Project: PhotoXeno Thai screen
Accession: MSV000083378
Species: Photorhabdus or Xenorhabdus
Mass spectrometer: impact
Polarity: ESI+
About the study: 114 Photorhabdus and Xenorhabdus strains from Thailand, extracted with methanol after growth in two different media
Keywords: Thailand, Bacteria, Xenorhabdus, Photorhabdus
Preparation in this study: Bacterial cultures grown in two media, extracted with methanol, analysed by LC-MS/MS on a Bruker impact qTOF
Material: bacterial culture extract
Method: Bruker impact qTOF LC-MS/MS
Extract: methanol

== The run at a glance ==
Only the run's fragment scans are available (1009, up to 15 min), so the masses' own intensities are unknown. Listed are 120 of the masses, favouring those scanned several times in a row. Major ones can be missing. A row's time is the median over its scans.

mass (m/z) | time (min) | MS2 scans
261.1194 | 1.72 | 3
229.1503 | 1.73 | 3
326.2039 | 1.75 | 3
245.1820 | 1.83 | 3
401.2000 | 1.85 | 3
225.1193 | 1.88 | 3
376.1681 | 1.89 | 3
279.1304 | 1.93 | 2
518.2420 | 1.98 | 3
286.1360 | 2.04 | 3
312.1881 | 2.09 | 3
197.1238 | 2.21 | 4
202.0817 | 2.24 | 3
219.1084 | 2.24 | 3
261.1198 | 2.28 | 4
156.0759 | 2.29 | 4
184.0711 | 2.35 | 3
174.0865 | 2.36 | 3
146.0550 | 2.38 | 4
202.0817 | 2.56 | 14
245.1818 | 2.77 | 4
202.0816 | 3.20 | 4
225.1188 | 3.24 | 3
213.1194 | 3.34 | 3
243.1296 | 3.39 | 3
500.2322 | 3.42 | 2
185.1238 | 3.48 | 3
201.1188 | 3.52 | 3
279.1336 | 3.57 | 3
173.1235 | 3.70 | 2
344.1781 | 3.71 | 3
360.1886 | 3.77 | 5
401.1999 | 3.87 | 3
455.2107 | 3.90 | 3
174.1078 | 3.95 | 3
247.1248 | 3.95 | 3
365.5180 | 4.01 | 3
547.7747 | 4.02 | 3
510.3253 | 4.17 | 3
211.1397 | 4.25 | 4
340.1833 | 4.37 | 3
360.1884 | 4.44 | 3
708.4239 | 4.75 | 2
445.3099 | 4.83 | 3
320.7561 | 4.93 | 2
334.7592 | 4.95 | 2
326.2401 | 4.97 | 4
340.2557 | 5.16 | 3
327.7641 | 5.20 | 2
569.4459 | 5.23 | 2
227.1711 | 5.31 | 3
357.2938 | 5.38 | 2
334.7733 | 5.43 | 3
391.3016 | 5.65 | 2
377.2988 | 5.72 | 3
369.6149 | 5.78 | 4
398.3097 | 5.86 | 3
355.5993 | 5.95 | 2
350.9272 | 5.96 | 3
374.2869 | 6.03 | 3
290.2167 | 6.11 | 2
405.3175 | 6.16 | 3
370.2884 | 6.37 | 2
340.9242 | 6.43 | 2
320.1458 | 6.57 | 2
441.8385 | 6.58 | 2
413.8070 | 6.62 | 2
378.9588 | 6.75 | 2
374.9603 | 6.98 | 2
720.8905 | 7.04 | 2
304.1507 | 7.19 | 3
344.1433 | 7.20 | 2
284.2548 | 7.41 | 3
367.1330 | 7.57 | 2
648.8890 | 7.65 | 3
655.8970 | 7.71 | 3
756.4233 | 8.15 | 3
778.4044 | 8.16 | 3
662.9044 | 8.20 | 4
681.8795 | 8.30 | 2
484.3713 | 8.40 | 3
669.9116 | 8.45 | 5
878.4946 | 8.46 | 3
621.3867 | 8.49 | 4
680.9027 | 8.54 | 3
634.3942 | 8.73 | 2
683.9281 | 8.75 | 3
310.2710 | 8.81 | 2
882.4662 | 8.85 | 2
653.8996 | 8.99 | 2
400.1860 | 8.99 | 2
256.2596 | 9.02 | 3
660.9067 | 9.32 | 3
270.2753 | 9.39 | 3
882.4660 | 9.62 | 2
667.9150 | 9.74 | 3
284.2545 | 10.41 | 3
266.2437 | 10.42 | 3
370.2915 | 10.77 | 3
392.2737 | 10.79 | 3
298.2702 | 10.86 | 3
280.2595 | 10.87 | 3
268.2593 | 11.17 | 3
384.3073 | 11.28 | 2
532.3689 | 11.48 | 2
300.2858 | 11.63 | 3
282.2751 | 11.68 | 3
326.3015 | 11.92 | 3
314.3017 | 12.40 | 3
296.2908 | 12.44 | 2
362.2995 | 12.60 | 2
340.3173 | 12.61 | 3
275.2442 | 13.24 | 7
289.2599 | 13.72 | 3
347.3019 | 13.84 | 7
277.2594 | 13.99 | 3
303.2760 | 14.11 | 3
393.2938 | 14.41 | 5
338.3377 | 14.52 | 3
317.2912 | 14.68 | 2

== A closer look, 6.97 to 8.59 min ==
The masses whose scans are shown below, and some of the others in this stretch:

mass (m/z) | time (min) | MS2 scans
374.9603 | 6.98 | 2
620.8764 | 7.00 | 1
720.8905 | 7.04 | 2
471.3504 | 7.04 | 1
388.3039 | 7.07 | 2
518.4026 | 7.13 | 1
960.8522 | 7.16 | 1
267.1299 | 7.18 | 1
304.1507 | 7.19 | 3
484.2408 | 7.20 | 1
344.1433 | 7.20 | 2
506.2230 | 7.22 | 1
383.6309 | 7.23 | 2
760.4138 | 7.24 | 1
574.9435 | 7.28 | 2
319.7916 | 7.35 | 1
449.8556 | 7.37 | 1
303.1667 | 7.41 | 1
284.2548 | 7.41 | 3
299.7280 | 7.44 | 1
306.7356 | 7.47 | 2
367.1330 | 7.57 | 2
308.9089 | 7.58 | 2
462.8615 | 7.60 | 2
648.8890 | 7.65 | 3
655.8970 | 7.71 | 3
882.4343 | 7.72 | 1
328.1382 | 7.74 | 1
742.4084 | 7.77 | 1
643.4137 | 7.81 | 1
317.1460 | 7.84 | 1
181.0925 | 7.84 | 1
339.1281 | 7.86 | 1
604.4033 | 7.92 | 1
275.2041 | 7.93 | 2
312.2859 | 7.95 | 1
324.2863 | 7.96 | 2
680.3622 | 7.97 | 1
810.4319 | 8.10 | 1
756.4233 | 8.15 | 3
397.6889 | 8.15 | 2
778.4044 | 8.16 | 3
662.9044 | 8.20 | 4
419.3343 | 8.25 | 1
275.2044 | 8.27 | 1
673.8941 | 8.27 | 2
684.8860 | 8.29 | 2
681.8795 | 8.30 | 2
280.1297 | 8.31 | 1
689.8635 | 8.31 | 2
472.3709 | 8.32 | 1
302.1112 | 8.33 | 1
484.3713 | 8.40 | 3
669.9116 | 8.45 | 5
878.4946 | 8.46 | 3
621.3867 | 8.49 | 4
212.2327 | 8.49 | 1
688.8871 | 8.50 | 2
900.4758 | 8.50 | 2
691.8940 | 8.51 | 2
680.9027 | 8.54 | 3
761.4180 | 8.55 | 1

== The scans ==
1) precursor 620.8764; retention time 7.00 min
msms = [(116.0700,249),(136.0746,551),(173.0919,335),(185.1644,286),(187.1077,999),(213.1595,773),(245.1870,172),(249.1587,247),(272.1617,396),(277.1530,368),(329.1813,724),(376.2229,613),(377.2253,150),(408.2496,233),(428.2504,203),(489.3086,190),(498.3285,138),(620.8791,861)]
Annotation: By mass alone: 116.0700 C5H10NO2+. No confident formula. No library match.

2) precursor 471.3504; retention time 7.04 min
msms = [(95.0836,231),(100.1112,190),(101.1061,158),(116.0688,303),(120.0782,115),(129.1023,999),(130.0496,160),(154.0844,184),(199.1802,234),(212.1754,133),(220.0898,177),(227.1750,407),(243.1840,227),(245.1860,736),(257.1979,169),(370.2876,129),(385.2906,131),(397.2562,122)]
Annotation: By mass alone: 116.0688 C5H10NO2+, 101.1061 C5H13N2+, 100.1112 C6H14N+. No confident formula. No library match.

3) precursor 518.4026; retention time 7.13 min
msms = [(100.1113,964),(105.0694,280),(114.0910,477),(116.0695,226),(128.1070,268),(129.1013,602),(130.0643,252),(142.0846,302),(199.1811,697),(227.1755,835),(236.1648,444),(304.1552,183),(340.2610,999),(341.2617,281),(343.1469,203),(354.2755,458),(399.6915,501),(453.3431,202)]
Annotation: By mass alone: 116.0695 C5H10NO2+, 100.1113 C6H14N+. No confident formula. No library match.

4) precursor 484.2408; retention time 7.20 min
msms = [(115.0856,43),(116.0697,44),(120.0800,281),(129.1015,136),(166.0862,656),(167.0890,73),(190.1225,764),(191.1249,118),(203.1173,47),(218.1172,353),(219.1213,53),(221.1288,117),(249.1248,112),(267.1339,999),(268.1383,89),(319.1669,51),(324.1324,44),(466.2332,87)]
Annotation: Ion C26H34N3O6+, likely [M+H]+ of C26H33N3O6; structure open. Confidence 0.95.
Annotated peaks: 115.0856 = C5H11N2O+; 116.0697 = C5H10NO2+; 120.0800 = C8H10N+; 166.0862 = C9H12NO2+; 190.1225 = C12H16NO+; 203.1173 = C12H15N2O+; 218.1172 = C13H16NO2+; 324.1324 = C18H18N3O3+ (C8H16O3 lost); 466.2332 = C26H32N3O5+ (H2O lost)

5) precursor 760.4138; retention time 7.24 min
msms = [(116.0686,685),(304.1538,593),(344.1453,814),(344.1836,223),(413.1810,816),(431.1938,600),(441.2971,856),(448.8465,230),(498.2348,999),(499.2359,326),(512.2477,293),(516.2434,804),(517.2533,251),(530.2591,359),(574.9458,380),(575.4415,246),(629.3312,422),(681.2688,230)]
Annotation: Tentative composition C37H58N7O10+. This scan alone may not settle the call. Confidence 0.62.
Annotated peaks: 575.4415 = C35H55N6O+ (C2H3NO9 lost)

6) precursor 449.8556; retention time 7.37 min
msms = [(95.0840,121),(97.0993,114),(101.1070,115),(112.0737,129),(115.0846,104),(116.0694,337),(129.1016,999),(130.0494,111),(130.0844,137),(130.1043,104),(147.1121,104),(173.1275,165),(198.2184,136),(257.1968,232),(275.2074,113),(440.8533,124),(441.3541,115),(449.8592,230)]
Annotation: By mass alone: 116.0694 C5H10NO2+, 115.0846 C5H11N2O+, 101.1070 C5H13N2+, 97.0993 C7H13+. No confident formula. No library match.

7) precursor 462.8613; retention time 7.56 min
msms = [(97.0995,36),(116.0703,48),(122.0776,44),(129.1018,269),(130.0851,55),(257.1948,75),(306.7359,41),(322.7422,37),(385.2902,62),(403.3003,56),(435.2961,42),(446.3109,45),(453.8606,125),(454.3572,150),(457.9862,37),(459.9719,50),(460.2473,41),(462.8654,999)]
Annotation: By mass alone: 116.0703 C5H10NO2+, 97.0995 C7H13+. No confident formula. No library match.

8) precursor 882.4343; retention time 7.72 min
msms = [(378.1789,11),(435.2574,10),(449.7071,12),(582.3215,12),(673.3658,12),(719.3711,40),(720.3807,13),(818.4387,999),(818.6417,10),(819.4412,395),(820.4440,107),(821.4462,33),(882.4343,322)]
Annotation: Ion C42H65N7NaO10S+, likely [M+Na]+ of C42H65N7O10S; structure open. Another ion of the same compound would help confirm this. Confidence 0.78.

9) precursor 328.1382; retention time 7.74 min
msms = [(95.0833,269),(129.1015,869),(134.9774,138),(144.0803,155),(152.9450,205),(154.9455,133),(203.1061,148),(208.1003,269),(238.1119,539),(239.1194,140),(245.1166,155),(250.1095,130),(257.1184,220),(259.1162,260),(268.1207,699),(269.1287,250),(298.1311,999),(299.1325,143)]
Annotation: No confident formula. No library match.

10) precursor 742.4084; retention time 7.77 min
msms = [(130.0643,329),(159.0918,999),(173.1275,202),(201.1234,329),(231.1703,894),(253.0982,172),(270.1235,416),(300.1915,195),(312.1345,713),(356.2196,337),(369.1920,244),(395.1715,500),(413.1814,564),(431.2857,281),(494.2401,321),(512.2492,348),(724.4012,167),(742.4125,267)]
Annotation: Ion C37H56N7O9+, likely [M+H]+ of C37H55N7O9; structure open. Confidence 0.93. Likely class: Peptidomimetics.
Annotated peaks: 130.0643 = C9H8N+; 159.0918 = C10H11N2+; 173.1275 = C8H17N2O2+; 201.1234 = C9H17N2O3+; 724.4012 = C37H54N7O8+ (H2O lost); 742.4125 = C37H56N7O9+ (precursor)

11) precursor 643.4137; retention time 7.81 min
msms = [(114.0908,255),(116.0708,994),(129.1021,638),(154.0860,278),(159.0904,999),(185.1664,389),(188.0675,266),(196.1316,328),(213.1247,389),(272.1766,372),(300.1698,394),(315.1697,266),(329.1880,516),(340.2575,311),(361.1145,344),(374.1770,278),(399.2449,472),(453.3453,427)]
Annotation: By mass alone: 116.0708 C5H10NO2+. No confident formula. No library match.

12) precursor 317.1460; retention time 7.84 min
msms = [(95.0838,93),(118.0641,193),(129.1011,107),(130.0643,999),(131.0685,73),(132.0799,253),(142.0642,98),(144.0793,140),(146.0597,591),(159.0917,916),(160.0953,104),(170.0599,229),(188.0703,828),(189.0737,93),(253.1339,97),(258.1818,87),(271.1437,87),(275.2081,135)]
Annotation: Level 3: related to the [M+H]+ ion of C4:0 N-Acyl Tryptophan, CCCC(=O)NC(Cc1c[nH]c2ccccc12)C(=O)O, with +C2H2O (+42.0106 Da). That gives C17H20N2O4 ([M+H]+). Treat the relationship as a lead only.
Annotated peaks: 118.0641 = C8H8N+ (C9H13NO4 lost); 130.0643 = C9H8N+ (C8H13NO4 lost); 132.0799 = C9H10N+ (C8H11NO4 lost); 142.0642 = C10H8N+ (C7H13NO4 lost); 144.0793 = C10H10N+ (C7H11NO4 lost); 146.0597 = C9H8NO+ (C8H13NO3 lost); 159.0917 = C10H11N2+ (C7H10O4 lost); 170.0599 = C11H8NO+ (C6H13NO3 lost); 188.0703 = C11H10NO2+ (C6H11NO2 lost); 271.1437 = C16H19N2O2+ (CH2O2 lost)

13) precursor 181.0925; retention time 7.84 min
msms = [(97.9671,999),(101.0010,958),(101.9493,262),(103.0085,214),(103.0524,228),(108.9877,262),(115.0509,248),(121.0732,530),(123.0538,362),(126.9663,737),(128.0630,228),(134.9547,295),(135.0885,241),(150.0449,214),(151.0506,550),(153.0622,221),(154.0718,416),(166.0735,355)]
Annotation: Mass differences fit C2H4 to 153.0622, CH2O2 to 135.0885, C2H4O2 to 121.0732. No confident formula. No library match.

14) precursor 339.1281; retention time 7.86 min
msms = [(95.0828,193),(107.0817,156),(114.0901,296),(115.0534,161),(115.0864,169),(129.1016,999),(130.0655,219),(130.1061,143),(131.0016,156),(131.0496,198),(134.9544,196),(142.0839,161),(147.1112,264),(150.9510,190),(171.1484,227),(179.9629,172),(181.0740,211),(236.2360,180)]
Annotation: Comes out with scan 12, and the two masses fit one molecule, C17H20N2O4, as [M+H]+ there and [M+Na]+ here. That would make the ion C17H20N2NaO4+.
Annotated peaks: 114.0901 = C6H12NO+; 115.0534 = C9H7+; 115.0864 = C5H11N2O+; 130.0655 = C9H8N+; 131.0496 = C9H7O+; 147.1112 = C6H15N2O2+ (C11H5NaO2 lost)

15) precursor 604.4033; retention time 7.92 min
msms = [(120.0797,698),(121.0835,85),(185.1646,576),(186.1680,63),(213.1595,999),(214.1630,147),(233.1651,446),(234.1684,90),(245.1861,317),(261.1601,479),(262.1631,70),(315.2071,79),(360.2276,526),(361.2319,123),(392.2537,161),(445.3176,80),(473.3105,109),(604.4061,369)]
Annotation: Ion C32H54N5O6+, likely [M+H]+ of C32H53N5O6; structure open. Confidence 1.00.
Annotated peaks: 120.0797 = C8H10N+; 185.1646 = C10H21N2O+; 213.1595 = C11H21N2O2+; 233.1651 = C14H21N2O+; 360.2276 = C20H30N3O3+; 392.2537 = C21H34N3O4+; 604.4061 = C32H54N5O6+ (precursor)

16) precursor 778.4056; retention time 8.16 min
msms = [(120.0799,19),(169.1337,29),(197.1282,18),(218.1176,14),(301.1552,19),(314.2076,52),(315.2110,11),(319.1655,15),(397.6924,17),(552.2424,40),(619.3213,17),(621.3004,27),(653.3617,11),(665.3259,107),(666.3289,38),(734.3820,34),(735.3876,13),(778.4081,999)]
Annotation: [M+Na]+ of C38H57N7O9; a weak lead is CCC(C)C1NC(=O)C(C(C)C)NC(=O)C(C(C)O)NC(=O)C(Cc2c[nH]c3ccccc23)NC(=O)C(NC(C)=O)C(C)OC(=O)C(CC(C)C)NC1=O or something close to it. Another ion of the same compound would help confirm this. Confidence 0.51.
Annotated peaks: 120.0799 = C8H10N+; 169.1337 = C9H17N2O+; 218.1176 = C13H16NO2+; 778.4081 = C38H57N7NaO9+ (precursor)

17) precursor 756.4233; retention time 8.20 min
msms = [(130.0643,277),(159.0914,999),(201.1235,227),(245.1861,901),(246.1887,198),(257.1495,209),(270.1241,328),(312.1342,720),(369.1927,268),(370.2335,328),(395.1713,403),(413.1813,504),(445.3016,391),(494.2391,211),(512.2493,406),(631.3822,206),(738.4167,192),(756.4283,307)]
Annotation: Comes out with scan 16, and together they fit one molecule, C38H57N7O9, as [M+Na]+ there and [M+H]+ here. [M+H]+ of C38H57N7O9; a weak lead is CCC(C)C1NC(=O)C(C(C)C)NC(=O)C(C(C)O)NC(=O)C(Cc2c[nH]c3ccccc23)NC(=O)C(NC(C)=O)C(C)OC(=O)C(CC(C)C)NC1=O or something close to it. Confidence 0.52.
Chance of each structure for C38H57N7O9 [M+H]+: CCC(C)C1NC(=O)C(C(C)C)NC(=O)C(C(C)O)NC(=O)C(Cc2c[nH]c3ccccc23)NC(=O)C(NC(C)=O)C(C)OC(=O)C(CC(C)C)NC1=O 0.38; other 0.62
Annotated peaks: 130.0643 = C9H8N+; 159.0914 = C10H11N2+; 201.1235 = C9H17N2O3+; 738.4167 = C38H56N7O8+ (H2O lost); 756.4283 = C38H58N7O9+ (precursor)

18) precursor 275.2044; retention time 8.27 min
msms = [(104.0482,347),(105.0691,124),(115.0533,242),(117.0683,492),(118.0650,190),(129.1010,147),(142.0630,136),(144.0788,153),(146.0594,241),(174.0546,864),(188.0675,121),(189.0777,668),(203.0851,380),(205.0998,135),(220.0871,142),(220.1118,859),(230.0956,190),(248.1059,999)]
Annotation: Probably not a sample metabolite as such: calcium adduct ion, CaC17H31+. Confidence 0.51.

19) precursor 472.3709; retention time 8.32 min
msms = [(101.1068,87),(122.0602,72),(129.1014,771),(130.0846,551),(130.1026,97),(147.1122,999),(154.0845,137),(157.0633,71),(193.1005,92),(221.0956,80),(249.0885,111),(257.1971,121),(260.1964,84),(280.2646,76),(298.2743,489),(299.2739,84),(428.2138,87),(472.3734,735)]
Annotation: Ion C25H50N3O5+, likely [M+H]+ of C25H49N3O5; structure open. Confidence 0.91.
Annotated peaks: 101.1068 = C5H13N2+; 122.0602 = C7H8NO+; 130.0846 = C6H12NO2+; 147.1122 = C6H15N2O2+; 154.0845 = C8H12NO2+; 157.0633 = C11H9O+; 193.1005 = C15H13+; 221.0956 = C16H13O+; 260.1964 = C12H26N3O3+; 280.2646 = C18H34NO+ (C7H16N2O4 lost); 298.2743 = C18H36NO2+ (C7H14N2O3 lost); 299.2739 = C22H35+; 472.3734 = C25H50N3O5+ (precursor)

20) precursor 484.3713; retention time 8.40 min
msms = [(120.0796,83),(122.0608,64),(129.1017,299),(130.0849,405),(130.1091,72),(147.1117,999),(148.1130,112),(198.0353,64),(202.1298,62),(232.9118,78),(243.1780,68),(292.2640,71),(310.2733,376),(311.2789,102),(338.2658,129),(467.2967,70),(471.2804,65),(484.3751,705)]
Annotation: Ion C26H50N3O5+, likely [M+H]+ of C26H49N3O5; structure open. Confidence 0.79.
Annotated peaks: 120.0796 = C8H10N+; 122.0608 = C7H8NO+; 130.0849 = C6H12NO2+; 147.1117 = C6H15N2O2+; 292.2640 = C19H34NO+ (C7H16N2O4 lost); 310.2733 = C19H36NO2+ (C7H14N2O3 lost); 484.3751 = C26H50N3O5+ (precursor)

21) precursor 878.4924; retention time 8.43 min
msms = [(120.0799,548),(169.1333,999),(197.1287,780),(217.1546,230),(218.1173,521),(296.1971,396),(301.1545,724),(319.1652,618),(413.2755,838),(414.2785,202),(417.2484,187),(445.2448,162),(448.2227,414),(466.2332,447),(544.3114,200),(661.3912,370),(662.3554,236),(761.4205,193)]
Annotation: The ion is C46H68N7O10+. Confidence 0.90.
Annotated peaks: 120.0799 = C8H10N+; 169.1333 = C9H17N2O+; 197.1287 = C10H17N2O2+; 217.1546 = C10H21N2O3+; 218.1173 = C13H16NO2+

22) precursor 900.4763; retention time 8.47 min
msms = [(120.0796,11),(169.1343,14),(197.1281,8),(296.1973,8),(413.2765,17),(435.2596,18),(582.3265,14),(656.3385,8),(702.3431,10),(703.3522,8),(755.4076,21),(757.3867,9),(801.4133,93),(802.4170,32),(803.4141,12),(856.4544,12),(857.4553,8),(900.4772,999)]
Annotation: Ion C46H67N7NaO10+, likely [M+Na]+ of C46H67N7O10; structure open. Confidence 0.71.
Chance of each structure for C46H67N7O10 [M+Na]+: CC(C)C(NC(=O)C(NC(=O)C(NC(=O)C1CCCN1C(=O)C(Cc1ccccc1)NC(=O)C(NC(=O)C(NC(=O)Cc1ccccc1)C(C)C)C(C)O)C(C)C)C(C)C)C(=O)O (in silico) 0.06; CCCC(=O)NC(Cc1ccccc1)C(=O)NC(C(=O)NC(Cc1ccccc1)C(=O)N1CCCC1C(=O)NC(C(=O)NC(C(=O)NC(C(=O)O)C(C)C)C(C)C)C(C)C)C(C)O (in silico) 0.05; other 0.89
Annotated peaks: 120.0796 = C8H10N+; 169.1343 = C9H17N2O+; 900.4772 = C46H67N7NaO10+ (precursor)

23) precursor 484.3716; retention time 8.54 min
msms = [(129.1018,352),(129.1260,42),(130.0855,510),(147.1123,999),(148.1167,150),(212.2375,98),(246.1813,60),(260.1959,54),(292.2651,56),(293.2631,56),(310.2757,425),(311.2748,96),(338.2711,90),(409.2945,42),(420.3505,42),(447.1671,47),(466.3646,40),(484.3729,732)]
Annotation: Ion C26H50N3O5+, likely [M+H]+ of C26H49N3O5; structure open. Confidence 0.81.
Annotated peaks: 129.1260 = C8H17O+; 130.0855 = C6H12NO2+; 147.1123 = C6H15N2O2+; 212.2375 = C14H30N+; 260.1959 = C12H26N3O3+; 292.2651 = C19H34NO+ (C7H16N2O4 lost); 310.2757 = C19H36NO2+ (C7H14N2O3 lost); 311.2748 = C23H35+; 409.2945 = C24H41O5+ (C2H9N3 lost); 484.3729 = C26H50N3O5+ (precursor)

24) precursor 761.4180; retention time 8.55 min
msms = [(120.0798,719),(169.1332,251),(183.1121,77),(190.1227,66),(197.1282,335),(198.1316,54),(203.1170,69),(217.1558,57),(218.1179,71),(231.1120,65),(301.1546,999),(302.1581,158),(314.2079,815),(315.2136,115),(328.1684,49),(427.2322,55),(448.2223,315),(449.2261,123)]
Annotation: Level 3: C41H56N6O8 | [M+H]+ | xentrivalpeptide Q or isomer | CC(C)C(NC(=O)Cc1ccccc1)C(=O)NC1C(=O)NC(Cc2ccccc2)C(=O)N2CCCC2C(=O)NC(C(C)C)C(=O)NC(C(C)C)C(=O)OC1C.
Annotated peaks: 120.0798 = C8H10N+; 169.1332 = C9H17N2O+; 190.1227 = C12H16NO+; 197.1282 = C10H17N2O2+; 218.1179 = C13H16NO2+; 231.1120 = C13H15N2O2+

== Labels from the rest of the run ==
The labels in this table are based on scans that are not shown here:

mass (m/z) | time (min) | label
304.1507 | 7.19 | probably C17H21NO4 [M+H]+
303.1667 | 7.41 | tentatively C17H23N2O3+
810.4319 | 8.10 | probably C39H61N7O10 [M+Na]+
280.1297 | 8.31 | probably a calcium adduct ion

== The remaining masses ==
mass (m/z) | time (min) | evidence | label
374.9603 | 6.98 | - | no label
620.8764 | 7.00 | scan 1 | no label
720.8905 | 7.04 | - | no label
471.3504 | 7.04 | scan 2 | no label
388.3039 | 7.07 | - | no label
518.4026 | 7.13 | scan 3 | no label
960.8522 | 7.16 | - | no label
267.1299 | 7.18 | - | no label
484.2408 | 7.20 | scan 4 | probably C26H33N3O6 [M+H]+
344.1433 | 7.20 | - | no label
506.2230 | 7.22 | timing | probably [M+Na]+ of the molecule that gives 484.2408 (C26H33N3O6)
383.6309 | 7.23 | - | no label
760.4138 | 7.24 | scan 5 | tentatively C37H58N7O10+
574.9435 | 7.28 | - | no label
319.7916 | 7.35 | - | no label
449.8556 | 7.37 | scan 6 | no label
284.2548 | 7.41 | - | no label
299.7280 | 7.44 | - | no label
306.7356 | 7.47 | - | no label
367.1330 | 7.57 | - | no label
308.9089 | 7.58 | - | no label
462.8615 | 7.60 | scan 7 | no label
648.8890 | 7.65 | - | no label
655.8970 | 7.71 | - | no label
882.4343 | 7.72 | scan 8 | probably C42H65N7O10S [M+Na]+
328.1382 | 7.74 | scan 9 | no label
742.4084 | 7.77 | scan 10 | probably C37H55N7O9 [M+H]+
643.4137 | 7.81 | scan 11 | no label
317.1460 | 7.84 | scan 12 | probably C17H20N2O4 [M+H]+
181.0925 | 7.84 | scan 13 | no label
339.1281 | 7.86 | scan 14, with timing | probably [M+Na]+ of the molecule that gives 317.1460 (C17H20N2O4)
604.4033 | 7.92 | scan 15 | probably C32H53N5O6 [M+H]+
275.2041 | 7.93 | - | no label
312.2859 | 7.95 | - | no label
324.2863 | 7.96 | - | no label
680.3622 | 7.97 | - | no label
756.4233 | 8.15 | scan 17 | tentatively CCC(C)C1NC(=O)C(C(C)C)NC(=O)C(C(C)O)NC(=O)C(Cc2c[nH]c3ccccc23)NC(=O)C(NC(C)=O)C(C)OC(=O)C(CC(C)C)NC1=O or an isomer, C38H57N7O9 [M+H]+
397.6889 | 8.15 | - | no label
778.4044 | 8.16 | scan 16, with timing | probably [M+Na]+ of the molecule that gives 756.4233 (C38H57N7O9)
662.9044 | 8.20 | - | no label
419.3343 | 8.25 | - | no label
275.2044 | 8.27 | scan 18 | probably a calcium adduct ion
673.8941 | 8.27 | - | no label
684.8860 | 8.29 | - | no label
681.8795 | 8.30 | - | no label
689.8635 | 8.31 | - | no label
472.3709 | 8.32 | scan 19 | probably C25H49N3O5 [M+H]+
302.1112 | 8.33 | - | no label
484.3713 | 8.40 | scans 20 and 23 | probably C26H49N3O5 [M+H]+
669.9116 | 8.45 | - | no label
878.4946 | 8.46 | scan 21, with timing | probably [M+H]+ of the molecule that gives 900.4758 (C46H67N7O10)
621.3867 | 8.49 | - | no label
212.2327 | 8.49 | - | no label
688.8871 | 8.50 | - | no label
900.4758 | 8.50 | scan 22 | probably C46H67N7O10 [M+Na]+
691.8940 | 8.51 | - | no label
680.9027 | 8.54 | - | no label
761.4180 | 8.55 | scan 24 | tentatively xentrivalpeptide Q or an isomer, C41H56N6O8 [M+H]+

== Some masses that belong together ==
- At 7.20 min, 2 masses probably come from one molecule, C26H33N3O6: 484.2408 [M+H]+ and 506.2230 [M+Na]+.
- At 7.84 min, 2 masses probably come from one molecule, C17H20N2O4: 317.1460 [M+H]+ and 339.1281 [M+Na]+.
- At 8.15 min, 2 masses probably come from one molecule, tentatively CCC(C)C1NC(=O)C(C(C)C)NC(=O)C(C(C)O)NC(=O)C(Cc2c[nH]c3ccccc23)NC(=O)C(NC(C)=O)C(C)OC(=O)C(CC(C)C)NC1=O or an isomer (C38H57N7O9): 756.4233 [M+H]+ and 778.4044 [M+Na]+.
- At 8.50 min, 2 masses probably come from one molecule, C46H67N7O10: 900.4758 [M+Na]+ and 878.4946 [M+H]+.